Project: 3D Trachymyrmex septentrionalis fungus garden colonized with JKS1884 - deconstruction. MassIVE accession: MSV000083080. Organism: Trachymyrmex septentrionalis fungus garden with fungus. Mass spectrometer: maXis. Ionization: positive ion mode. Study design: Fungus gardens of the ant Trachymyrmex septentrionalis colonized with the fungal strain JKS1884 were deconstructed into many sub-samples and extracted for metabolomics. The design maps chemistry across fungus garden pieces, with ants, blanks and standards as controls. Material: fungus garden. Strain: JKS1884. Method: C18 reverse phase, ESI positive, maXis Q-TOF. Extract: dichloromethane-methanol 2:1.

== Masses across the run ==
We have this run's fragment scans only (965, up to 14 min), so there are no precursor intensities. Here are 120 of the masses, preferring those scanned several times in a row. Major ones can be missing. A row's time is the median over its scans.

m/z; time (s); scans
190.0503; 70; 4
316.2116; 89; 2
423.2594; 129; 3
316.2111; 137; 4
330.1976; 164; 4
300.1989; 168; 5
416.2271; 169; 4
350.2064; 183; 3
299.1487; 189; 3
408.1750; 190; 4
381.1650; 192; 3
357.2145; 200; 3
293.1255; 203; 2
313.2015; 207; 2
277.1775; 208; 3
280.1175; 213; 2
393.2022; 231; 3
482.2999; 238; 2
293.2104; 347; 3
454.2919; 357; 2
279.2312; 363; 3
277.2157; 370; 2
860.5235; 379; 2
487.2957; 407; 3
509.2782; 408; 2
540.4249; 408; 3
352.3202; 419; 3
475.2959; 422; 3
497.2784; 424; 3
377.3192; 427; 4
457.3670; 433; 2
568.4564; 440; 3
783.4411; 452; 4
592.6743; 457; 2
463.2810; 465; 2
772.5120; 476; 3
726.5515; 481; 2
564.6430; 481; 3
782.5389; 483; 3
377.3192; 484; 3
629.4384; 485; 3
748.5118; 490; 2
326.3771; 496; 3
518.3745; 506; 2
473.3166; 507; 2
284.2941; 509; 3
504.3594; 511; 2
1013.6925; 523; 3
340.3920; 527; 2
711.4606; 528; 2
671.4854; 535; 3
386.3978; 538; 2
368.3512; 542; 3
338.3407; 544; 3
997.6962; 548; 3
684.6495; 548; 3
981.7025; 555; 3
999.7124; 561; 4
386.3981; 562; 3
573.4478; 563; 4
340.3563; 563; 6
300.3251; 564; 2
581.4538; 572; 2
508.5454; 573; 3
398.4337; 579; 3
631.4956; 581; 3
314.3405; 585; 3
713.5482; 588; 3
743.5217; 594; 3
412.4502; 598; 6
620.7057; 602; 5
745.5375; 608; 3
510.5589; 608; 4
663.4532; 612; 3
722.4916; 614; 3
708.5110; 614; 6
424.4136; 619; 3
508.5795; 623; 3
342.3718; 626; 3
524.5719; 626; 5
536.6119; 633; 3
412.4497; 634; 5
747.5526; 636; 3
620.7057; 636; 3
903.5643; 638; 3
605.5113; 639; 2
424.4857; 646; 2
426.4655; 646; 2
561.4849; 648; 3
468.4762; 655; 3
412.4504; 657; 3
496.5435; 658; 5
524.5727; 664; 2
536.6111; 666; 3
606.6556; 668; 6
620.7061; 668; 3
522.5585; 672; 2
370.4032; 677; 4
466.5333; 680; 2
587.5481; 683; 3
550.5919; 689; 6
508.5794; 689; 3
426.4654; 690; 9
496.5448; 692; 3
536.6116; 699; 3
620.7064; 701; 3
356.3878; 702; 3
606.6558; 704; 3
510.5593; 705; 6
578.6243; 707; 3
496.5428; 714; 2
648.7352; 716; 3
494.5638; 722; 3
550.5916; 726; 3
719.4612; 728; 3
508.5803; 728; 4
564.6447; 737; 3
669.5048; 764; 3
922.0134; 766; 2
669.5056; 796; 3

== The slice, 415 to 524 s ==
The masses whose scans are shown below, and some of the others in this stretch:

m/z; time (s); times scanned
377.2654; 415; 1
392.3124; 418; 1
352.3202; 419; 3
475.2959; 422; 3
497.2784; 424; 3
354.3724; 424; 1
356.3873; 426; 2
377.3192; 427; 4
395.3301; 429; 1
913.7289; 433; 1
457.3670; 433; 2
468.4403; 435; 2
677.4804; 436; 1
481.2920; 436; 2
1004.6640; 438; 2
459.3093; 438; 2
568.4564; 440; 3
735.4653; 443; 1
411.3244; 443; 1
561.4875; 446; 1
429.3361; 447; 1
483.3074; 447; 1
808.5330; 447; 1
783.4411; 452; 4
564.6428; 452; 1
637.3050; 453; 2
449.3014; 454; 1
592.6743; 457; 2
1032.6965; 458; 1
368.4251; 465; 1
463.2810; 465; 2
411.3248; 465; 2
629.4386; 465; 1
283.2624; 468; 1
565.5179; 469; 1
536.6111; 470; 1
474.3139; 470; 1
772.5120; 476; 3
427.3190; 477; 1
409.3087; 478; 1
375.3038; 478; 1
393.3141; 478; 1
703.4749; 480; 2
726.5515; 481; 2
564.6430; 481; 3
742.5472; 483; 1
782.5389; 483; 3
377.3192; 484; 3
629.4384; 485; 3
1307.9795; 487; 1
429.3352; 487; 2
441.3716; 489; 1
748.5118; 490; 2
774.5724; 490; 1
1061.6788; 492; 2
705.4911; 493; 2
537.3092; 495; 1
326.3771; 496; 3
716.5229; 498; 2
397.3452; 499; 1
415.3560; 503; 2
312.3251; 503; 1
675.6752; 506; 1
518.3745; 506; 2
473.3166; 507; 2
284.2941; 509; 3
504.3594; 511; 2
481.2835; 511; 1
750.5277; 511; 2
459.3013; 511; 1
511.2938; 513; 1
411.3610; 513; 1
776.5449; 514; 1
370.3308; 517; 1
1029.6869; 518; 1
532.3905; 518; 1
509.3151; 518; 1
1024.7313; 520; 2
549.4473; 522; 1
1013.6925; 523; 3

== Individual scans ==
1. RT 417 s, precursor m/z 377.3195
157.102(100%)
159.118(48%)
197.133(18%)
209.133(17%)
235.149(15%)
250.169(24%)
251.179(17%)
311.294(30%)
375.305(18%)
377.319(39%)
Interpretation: Ion formula probably C28H41+. This scan alone may not settle the call. Estimated probability 0.73.

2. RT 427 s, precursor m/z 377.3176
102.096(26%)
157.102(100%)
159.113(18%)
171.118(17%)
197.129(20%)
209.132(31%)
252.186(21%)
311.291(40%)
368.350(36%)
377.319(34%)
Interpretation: Ion formula probably C28H41+. This scan alone may not settle the call. Some main peaks are unassigned, so the spectrum may be mixed.

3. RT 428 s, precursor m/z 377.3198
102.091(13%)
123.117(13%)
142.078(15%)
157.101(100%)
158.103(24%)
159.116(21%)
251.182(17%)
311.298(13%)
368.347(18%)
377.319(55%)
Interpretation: Likely formula C28H44O2 ([M+H-2H2O]+, ion C28H41+). This scan alone may not settle the call. Estimated probability 0.73.
Candidates, with the chance of each: 1alpha-hydroxyvitamin D2, C=C1C(=CC=C2CCCC3(C)C2CCC3C(C)C=CC(C)C(C)C)CC(O)CC1O as [M+H-2H2O]+: 34%; Cc1c2c(cc3c1CCC1(C)C3CCC1C(C)C=CC(C)C(C)C)CCC=C2 as [M+H]+: 4%; none of these: 62%

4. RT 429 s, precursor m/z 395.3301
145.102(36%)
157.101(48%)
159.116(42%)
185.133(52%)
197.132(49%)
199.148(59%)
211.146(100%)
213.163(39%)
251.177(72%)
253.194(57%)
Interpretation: Elutes with scan 3, and together they fit one molecule, C28H44O2, as [M+H-2H2O]+ there and [M+H-H2O]+ here. That would make the ion C28H43O+.
Candidates, with the chance of each: Cerevisterol, CC(C)C(C)C=CC(C)C1CCC2C3=CC(O)C4(O)CC(O)CCC4(C)C3CCC21C as [M+H-2H2O]+: 16%; ergosta-5,7,22,24(28)-tetraen-3beta-ol, C=C(C=CC(C)C1CCC2C3=CC=C4CC(O)CCC4(C)C3CCC21C)C(C)C as [M+H]+: 14%; 2beta,3beta,12alpha-trihydroxyergosta-7,22-diene, CC(C)C(C)C=CC(C)C1CCC2C3=CCC4CC(O)C(O)CC4(C)C3CC(O)C21C as [M+H-2H2O]+: 6%; none of these: 64%

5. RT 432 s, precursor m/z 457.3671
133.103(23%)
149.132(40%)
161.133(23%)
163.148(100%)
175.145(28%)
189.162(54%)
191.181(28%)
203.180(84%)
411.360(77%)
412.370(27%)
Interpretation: Fragment formulas: 203.180 C15H23+, 163.148 C12H19+. Likely formula C30H48O3 ([M+H]+, ion C30H49O3+).

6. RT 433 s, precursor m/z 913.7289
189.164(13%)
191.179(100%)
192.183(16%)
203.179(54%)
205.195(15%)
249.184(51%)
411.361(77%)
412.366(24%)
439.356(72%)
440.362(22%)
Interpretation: Comes out with scan 5, and the two masses fit one molecule, C30H48O3, as [M+H]+ there and [2M+H]+ here. That would make the ion C60H97O6+.

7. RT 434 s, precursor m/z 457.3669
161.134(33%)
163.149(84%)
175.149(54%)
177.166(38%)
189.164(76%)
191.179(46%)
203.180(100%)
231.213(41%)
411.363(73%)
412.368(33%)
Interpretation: Peaks explained: 203.180 C15H23+, 189.164 C14H21+, 163.149 C12H19+. Likely formula C30H48O3 ([M+H]+, ion C30H49O3+). Estimated probability 0.93. Likely class: Prenol lipids.

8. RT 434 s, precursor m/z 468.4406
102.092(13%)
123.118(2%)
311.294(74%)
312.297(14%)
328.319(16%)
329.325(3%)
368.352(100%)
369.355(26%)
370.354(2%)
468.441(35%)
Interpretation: Fragments: 368.352 C23H46NO2+, 311.294 C20H39O2+, 102.092 C5H12NO+. Tentatively CCCCCCCCCCCCCCCCCC(=O)OCCN1C(C)(C)CC(O)CC1(C)C or a related isomer (C29H57NO3, [M+H]+). Estimated probability 0.63. Likely class: Fatty Acyls.

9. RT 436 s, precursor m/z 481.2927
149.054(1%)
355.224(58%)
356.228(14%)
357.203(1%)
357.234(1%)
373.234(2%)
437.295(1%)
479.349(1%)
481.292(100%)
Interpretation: Fragment formulas: 373.234 C21H34NaO4+, 355.224 C21H32NaO3+. Likely formula C28H42O5 ([M+Na]+, ion C28H42NaO5+). Estimated probability 0.79.

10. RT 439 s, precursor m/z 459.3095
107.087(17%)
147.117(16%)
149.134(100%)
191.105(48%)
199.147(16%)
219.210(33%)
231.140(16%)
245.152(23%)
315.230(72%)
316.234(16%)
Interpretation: Comes out with scan 9, and together they fit one molecule, C28H42O5, as [M+Na]+ there and [M+H]+ here. That would make the ion C28H43O5+.

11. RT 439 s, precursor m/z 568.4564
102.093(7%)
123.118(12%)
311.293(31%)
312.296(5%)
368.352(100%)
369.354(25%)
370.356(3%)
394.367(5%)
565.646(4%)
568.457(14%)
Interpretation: Likely formula C33H61NO6 ([M+H]+, ion C33H62NO6+). This scan alone may not settle the call. Estimated probability 0.82.
Candidates for C33H61NO6 [M+H]+, with the chance of each: CCCCCCCCCCCCCCCCCC(=O)OCCN1C(C)(C)CC(OC(=O)CCC(=O)O)CC1(C)C (in silico): 18%; none of these: 82%

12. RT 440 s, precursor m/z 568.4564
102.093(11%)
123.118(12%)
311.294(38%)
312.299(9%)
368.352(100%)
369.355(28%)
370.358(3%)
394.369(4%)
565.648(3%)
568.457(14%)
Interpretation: Likely formula C33H61NO6 ([M+H]+, ion C33H62NO6+). This scan alone may not settle the call. Estimated probability 0.82.
Candidates for C33H61NO6 [M+H]+, with the chance of each: CCCCCCCCCCCCCCCCCC(=O)OCCN1C(C)(C)CC(OC(=O)CCC(=O)O)CC1(C)C (in silico): 18%; none of these: 82%

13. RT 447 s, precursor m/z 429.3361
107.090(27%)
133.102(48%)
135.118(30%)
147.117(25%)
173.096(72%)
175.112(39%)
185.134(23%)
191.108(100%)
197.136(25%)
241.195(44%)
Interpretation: Ion formula C28H45O3+; adduct and structure open. Estimated probability 1.00.
Candidates for C28H44O3 [M+H]+, with the chance of each: Ergosterol peroxide, CC(C)C(C)C=CC(C)C1CCC2C1(C)CCC1C23C=CC2(CC(O)CCC12C)OO3: 22%; 3beta,5alpha-dihydroxyergosta-7,22-dien-6-one, CC(C)C(C)C=CC(C)C1CCC2C3=CC(=O)C4(O)CC(O)CCC4(C)C3CCC21C: 22%; Ananstrep C, CC(C)C(C)C=CC(C)C1CCC2C3=C(CCC21C)C1(C)CCC(O)CC12OC2C3O: 7%; none of these: 49%

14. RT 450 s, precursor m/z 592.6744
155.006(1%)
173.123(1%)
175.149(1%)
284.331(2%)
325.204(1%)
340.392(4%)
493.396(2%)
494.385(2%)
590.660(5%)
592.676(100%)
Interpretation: Ion formula probably C41H86N+.

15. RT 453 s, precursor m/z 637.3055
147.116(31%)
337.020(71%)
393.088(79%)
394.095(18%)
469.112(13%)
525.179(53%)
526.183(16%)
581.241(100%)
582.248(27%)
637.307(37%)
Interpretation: Formula: undetermined. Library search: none.

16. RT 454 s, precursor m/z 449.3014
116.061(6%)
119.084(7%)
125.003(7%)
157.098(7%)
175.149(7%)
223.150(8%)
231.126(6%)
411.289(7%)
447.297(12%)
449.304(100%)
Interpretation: Ion formula probably C28H42NaO3+. Another ion of the same compound would help confirm this.

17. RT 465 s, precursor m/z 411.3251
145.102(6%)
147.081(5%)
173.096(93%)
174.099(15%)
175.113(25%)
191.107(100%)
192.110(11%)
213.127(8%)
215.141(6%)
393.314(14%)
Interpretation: Assigned ions: 191.107 C12H15O2+, 175.113 C12H15O+, 173.096 C12H13O+. Ion formula C28H43O2+; adduct and structure open. Estimated probability 1.00. Likely class: Steroids and steroid derivatives.

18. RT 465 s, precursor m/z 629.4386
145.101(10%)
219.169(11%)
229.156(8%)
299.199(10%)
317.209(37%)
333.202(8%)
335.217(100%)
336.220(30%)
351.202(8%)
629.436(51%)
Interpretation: Ion formula probably C36H62NaO7+. This scan alone may not settle the call.

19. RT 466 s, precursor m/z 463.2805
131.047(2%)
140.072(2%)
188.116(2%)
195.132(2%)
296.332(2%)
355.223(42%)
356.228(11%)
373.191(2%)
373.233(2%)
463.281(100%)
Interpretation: Ion formula probably C28H40NaO4+. This scan alone may not settle the call. Estimated probability 0.78.
Candidates for C28H40O4 [M+Na]+, with the chance of each: Jiangxienone, CC(C)C(C)C=CC(C)C1CCC2C(=CC(=O)OC3(C)CCC=CC3=O)C(=O)CCC21C: 22%; none of these: 78%

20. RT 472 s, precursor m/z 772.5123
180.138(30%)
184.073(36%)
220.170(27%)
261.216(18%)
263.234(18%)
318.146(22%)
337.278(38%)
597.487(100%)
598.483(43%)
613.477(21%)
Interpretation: Assigned ions: 220.170 C14H22NO+, 184.073 C5H15NO4P+, 180.138 C11H18NO+. Probably PS 35:3, C41H74NO10P, as [M+H]+. Estimated probability 0.83.

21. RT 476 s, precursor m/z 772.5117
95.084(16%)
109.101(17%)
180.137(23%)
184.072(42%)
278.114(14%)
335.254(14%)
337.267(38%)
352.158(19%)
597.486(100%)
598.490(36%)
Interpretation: Ion formula probably C41H75NO10P+. Estimated probability 0.58.

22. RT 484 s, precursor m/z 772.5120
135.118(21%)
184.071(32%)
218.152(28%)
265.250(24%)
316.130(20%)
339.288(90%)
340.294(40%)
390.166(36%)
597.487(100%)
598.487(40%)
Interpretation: Peaks explained: 598.487 C38H64NO4+, 135.118 C10H15+. Ion formula C41H75NO10P+; adduct and structure open. Estimated probability 0.92.

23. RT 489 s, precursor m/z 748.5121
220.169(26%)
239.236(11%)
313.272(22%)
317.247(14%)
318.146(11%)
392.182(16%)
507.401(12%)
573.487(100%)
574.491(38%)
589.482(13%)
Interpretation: Assigned product ions: 589.482 C37H65O5+, 573.487 C37H65O4+, 318.146 C14H25NO5P+, 317.247 C21H33O2+. Likely formula C39H74NO10P ([M+H]+, ion C39H75NO10P+). Estimated probability 0.79.

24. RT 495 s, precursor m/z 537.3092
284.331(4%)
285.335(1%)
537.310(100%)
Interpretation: Ion formula probably C31H47NaO4P+. Another ion of the same compound would help confirm this.

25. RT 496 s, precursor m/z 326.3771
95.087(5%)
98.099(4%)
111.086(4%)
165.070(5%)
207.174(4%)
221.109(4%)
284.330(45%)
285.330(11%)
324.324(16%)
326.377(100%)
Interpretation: Neutral losses: C3H6 to 284.330. Ion formula C22H48N+; adduct and structure open. This scan alone may not settle the call.

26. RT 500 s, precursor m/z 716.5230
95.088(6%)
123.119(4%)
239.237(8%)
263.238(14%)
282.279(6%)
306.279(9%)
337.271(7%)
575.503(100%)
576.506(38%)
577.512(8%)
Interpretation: Peaks explained: 575.503 C37H67O4+, 306.279 C20H36NO+, 263.238 C18H31O+. Fragments are those of a phosphatidylethanolamine. Mass fits PE 34:2, C39H74NO8P, as [M+H]+.

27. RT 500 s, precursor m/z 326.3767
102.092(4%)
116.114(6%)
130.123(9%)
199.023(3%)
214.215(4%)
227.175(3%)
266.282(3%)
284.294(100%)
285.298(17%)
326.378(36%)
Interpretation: Ion formula probably C22H48N+. This scan alone may not settle the call.

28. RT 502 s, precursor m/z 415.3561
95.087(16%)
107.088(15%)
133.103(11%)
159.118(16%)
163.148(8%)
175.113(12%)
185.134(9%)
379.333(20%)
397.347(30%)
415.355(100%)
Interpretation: Neutral losses: H2O to 397.347. By mass alone: 159.118 C12H15+. Formula: undetermined. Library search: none.

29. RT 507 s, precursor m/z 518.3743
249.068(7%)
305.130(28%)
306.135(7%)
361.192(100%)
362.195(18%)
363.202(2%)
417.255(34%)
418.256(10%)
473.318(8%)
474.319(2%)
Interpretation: Tentative formulas, best first: C31H53NO3P+ 0.14. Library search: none.

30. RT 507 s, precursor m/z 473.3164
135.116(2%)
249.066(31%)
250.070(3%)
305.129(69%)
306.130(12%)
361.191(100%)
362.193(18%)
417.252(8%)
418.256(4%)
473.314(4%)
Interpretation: Tentative formulas, best first: C31H41N2O2+ 0.18. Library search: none.

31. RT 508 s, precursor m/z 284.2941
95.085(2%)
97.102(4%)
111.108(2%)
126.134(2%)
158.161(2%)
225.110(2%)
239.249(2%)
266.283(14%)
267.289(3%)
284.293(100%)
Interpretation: By mass alone: 97.102 C7H13+. Formula: undetermined. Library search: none.

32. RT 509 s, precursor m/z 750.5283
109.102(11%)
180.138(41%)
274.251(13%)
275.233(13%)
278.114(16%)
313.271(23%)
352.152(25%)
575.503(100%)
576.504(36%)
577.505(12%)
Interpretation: Ion formula probably C39H77NO10P+. This scan alone may not settle the call. Estimated probability 0.87.

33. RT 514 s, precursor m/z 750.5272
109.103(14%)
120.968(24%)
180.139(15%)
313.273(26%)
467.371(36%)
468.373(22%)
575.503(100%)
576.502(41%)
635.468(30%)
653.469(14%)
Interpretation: Assigned product ions: 635.468 C34H68O8P+, 576.502 C36H66NO4+, 575.503 C37H67O4+. Ion formula probably C39H77NO10P+. Estimated probability 0.75. Likely class: Glycerophospholipids.

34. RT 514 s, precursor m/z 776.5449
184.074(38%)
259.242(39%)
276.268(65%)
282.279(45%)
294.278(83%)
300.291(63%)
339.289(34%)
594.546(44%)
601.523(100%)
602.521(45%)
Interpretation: Formula: undetermined. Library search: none.

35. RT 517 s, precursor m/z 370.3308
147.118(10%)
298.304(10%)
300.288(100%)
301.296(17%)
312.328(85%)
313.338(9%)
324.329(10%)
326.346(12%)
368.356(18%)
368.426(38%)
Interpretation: Fragments: 324.329 C21H42NO+, 312.328 C20H42NO+. Ion formula C22H44NO3+; adduct and structure open.

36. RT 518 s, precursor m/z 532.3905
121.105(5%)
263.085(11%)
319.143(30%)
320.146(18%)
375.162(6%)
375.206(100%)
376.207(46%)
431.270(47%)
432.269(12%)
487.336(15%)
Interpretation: Neutral losses: C2H7N to 487.336. Ion formula probably C32H55NO3P+. This scan alone may not settle the call.

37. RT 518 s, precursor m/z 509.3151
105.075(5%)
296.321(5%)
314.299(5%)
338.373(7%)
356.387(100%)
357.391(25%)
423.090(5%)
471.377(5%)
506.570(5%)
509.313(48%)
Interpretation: Ion formula C30H47NaO3P+; adduct and structure open. Another ion of the same compound would help confirm this. Some main peaks are unassigned, so the spectrum may be mixed.

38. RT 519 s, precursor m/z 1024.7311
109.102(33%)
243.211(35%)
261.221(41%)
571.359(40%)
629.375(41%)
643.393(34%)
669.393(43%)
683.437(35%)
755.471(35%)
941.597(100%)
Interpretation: By mass alone: 109.102 C8H13+. Formula: undetermined. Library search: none.

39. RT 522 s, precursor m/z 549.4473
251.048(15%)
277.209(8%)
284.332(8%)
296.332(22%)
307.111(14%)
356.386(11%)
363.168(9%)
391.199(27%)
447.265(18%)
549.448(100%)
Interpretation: Ion formula C32H62NaO5+; adduct and structure open. Another ion of the same compound would help confirm this.

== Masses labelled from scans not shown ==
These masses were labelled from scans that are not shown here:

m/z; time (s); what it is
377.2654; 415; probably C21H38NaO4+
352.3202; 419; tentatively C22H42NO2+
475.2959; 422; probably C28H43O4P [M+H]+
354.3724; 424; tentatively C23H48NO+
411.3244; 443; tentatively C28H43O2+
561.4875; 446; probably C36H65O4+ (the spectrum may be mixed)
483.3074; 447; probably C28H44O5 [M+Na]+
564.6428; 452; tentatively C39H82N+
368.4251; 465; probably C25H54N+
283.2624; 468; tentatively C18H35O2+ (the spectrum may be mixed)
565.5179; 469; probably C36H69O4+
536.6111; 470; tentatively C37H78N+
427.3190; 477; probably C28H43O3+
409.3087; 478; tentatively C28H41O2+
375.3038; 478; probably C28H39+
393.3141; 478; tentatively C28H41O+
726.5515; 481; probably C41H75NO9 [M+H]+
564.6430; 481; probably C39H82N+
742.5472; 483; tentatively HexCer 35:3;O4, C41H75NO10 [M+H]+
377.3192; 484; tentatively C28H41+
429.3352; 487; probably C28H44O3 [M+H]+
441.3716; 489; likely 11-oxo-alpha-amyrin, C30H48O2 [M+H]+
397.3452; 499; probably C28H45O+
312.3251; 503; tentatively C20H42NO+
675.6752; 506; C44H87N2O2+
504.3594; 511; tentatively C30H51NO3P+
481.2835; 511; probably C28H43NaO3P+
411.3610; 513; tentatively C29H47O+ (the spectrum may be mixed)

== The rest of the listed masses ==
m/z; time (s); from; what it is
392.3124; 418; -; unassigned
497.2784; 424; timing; probably [M+Na]+ of the molecule that gives 475.2959 (C28H43O4P)
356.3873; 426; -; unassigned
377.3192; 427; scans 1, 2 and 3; probably C28H44O2 [M+H-2H2O]+
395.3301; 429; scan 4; C28H43O+
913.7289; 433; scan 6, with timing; probably [2M+H]+ of the molecule that gives 457.3670 (C30H48O3)
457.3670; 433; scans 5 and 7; probably C30H48O3 [M+H]+
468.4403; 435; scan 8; tentatively CCCCCCCCCCCCCCCCCC(=O)OCCN1C(C)(C)CC(O)CC1(C)C or an isomer, C29H57NO3 [M+H]+, usually a lab contaminant
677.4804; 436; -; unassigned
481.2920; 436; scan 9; probably C28H42O5 [M+Na]+
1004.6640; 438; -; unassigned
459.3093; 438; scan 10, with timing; probably [M+H]+ of the molecule that gives 481.2920 (C28H42O5)
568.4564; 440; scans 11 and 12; probably C33H61NO6 [M+H]+
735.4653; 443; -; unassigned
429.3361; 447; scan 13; C28H45O3+
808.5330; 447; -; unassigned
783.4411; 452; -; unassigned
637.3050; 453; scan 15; unassigned
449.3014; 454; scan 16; tentatively C28H42NaO3+
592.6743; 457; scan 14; tentatively C41H86N+
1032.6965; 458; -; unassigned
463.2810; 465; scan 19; tentatively C28H40NaO4+
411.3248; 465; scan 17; C28H43O2+
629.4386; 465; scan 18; tentatively C36H62NaO7+
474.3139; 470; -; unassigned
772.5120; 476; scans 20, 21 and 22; likely PS 35:3, C41H74NO10P [M+H]+
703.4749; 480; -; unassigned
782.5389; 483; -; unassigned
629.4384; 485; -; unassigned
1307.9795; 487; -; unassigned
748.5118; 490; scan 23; probably C39H74NO10P [M+H]+
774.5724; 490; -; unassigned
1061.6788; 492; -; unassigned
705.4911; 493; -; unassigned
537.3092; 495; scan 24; tentatively C31H47NaO4P+
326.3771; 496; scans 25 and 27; probably C22H48N+
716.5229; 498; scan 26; PE 34:2, C39H74NO8P [M+H]+
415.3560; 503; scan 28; unassigned
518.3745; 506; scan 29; unassigned
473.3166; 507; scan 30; unassigned
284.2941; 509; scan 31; unassigned
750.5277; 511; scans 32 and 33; tentatively C39H77NO10P+
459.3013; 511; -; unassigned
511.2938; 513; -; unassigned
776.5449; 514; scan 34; unassigned
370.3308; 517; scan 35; probably C22H44NO3+
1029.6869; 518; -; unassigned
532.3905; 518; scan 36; tentatively C32H55NO3P+
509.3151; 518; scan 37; probably C30H47NaO3P+ (the spectrum may be mixed)
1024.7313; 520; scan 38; unassigned
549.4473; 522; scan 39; probably C32H62NaO5+
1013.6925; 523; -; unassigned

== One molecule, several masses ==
- At 422 s, 2 masses probably come from one molecule, C28H43O4P: 475.2959 [M+H]+ and 497.2784 [M+Na]+.
- At 433 s, 2 masses probably come from one molecule, C30H48O3: 457.3670 [M+H]+ and 913.7289 [2M+H]+.
- At 436 s, 2 masses probably come from one molecule, C28H42O5: 481.2920 [M+Na]+ and 459.3093 [M+H]+.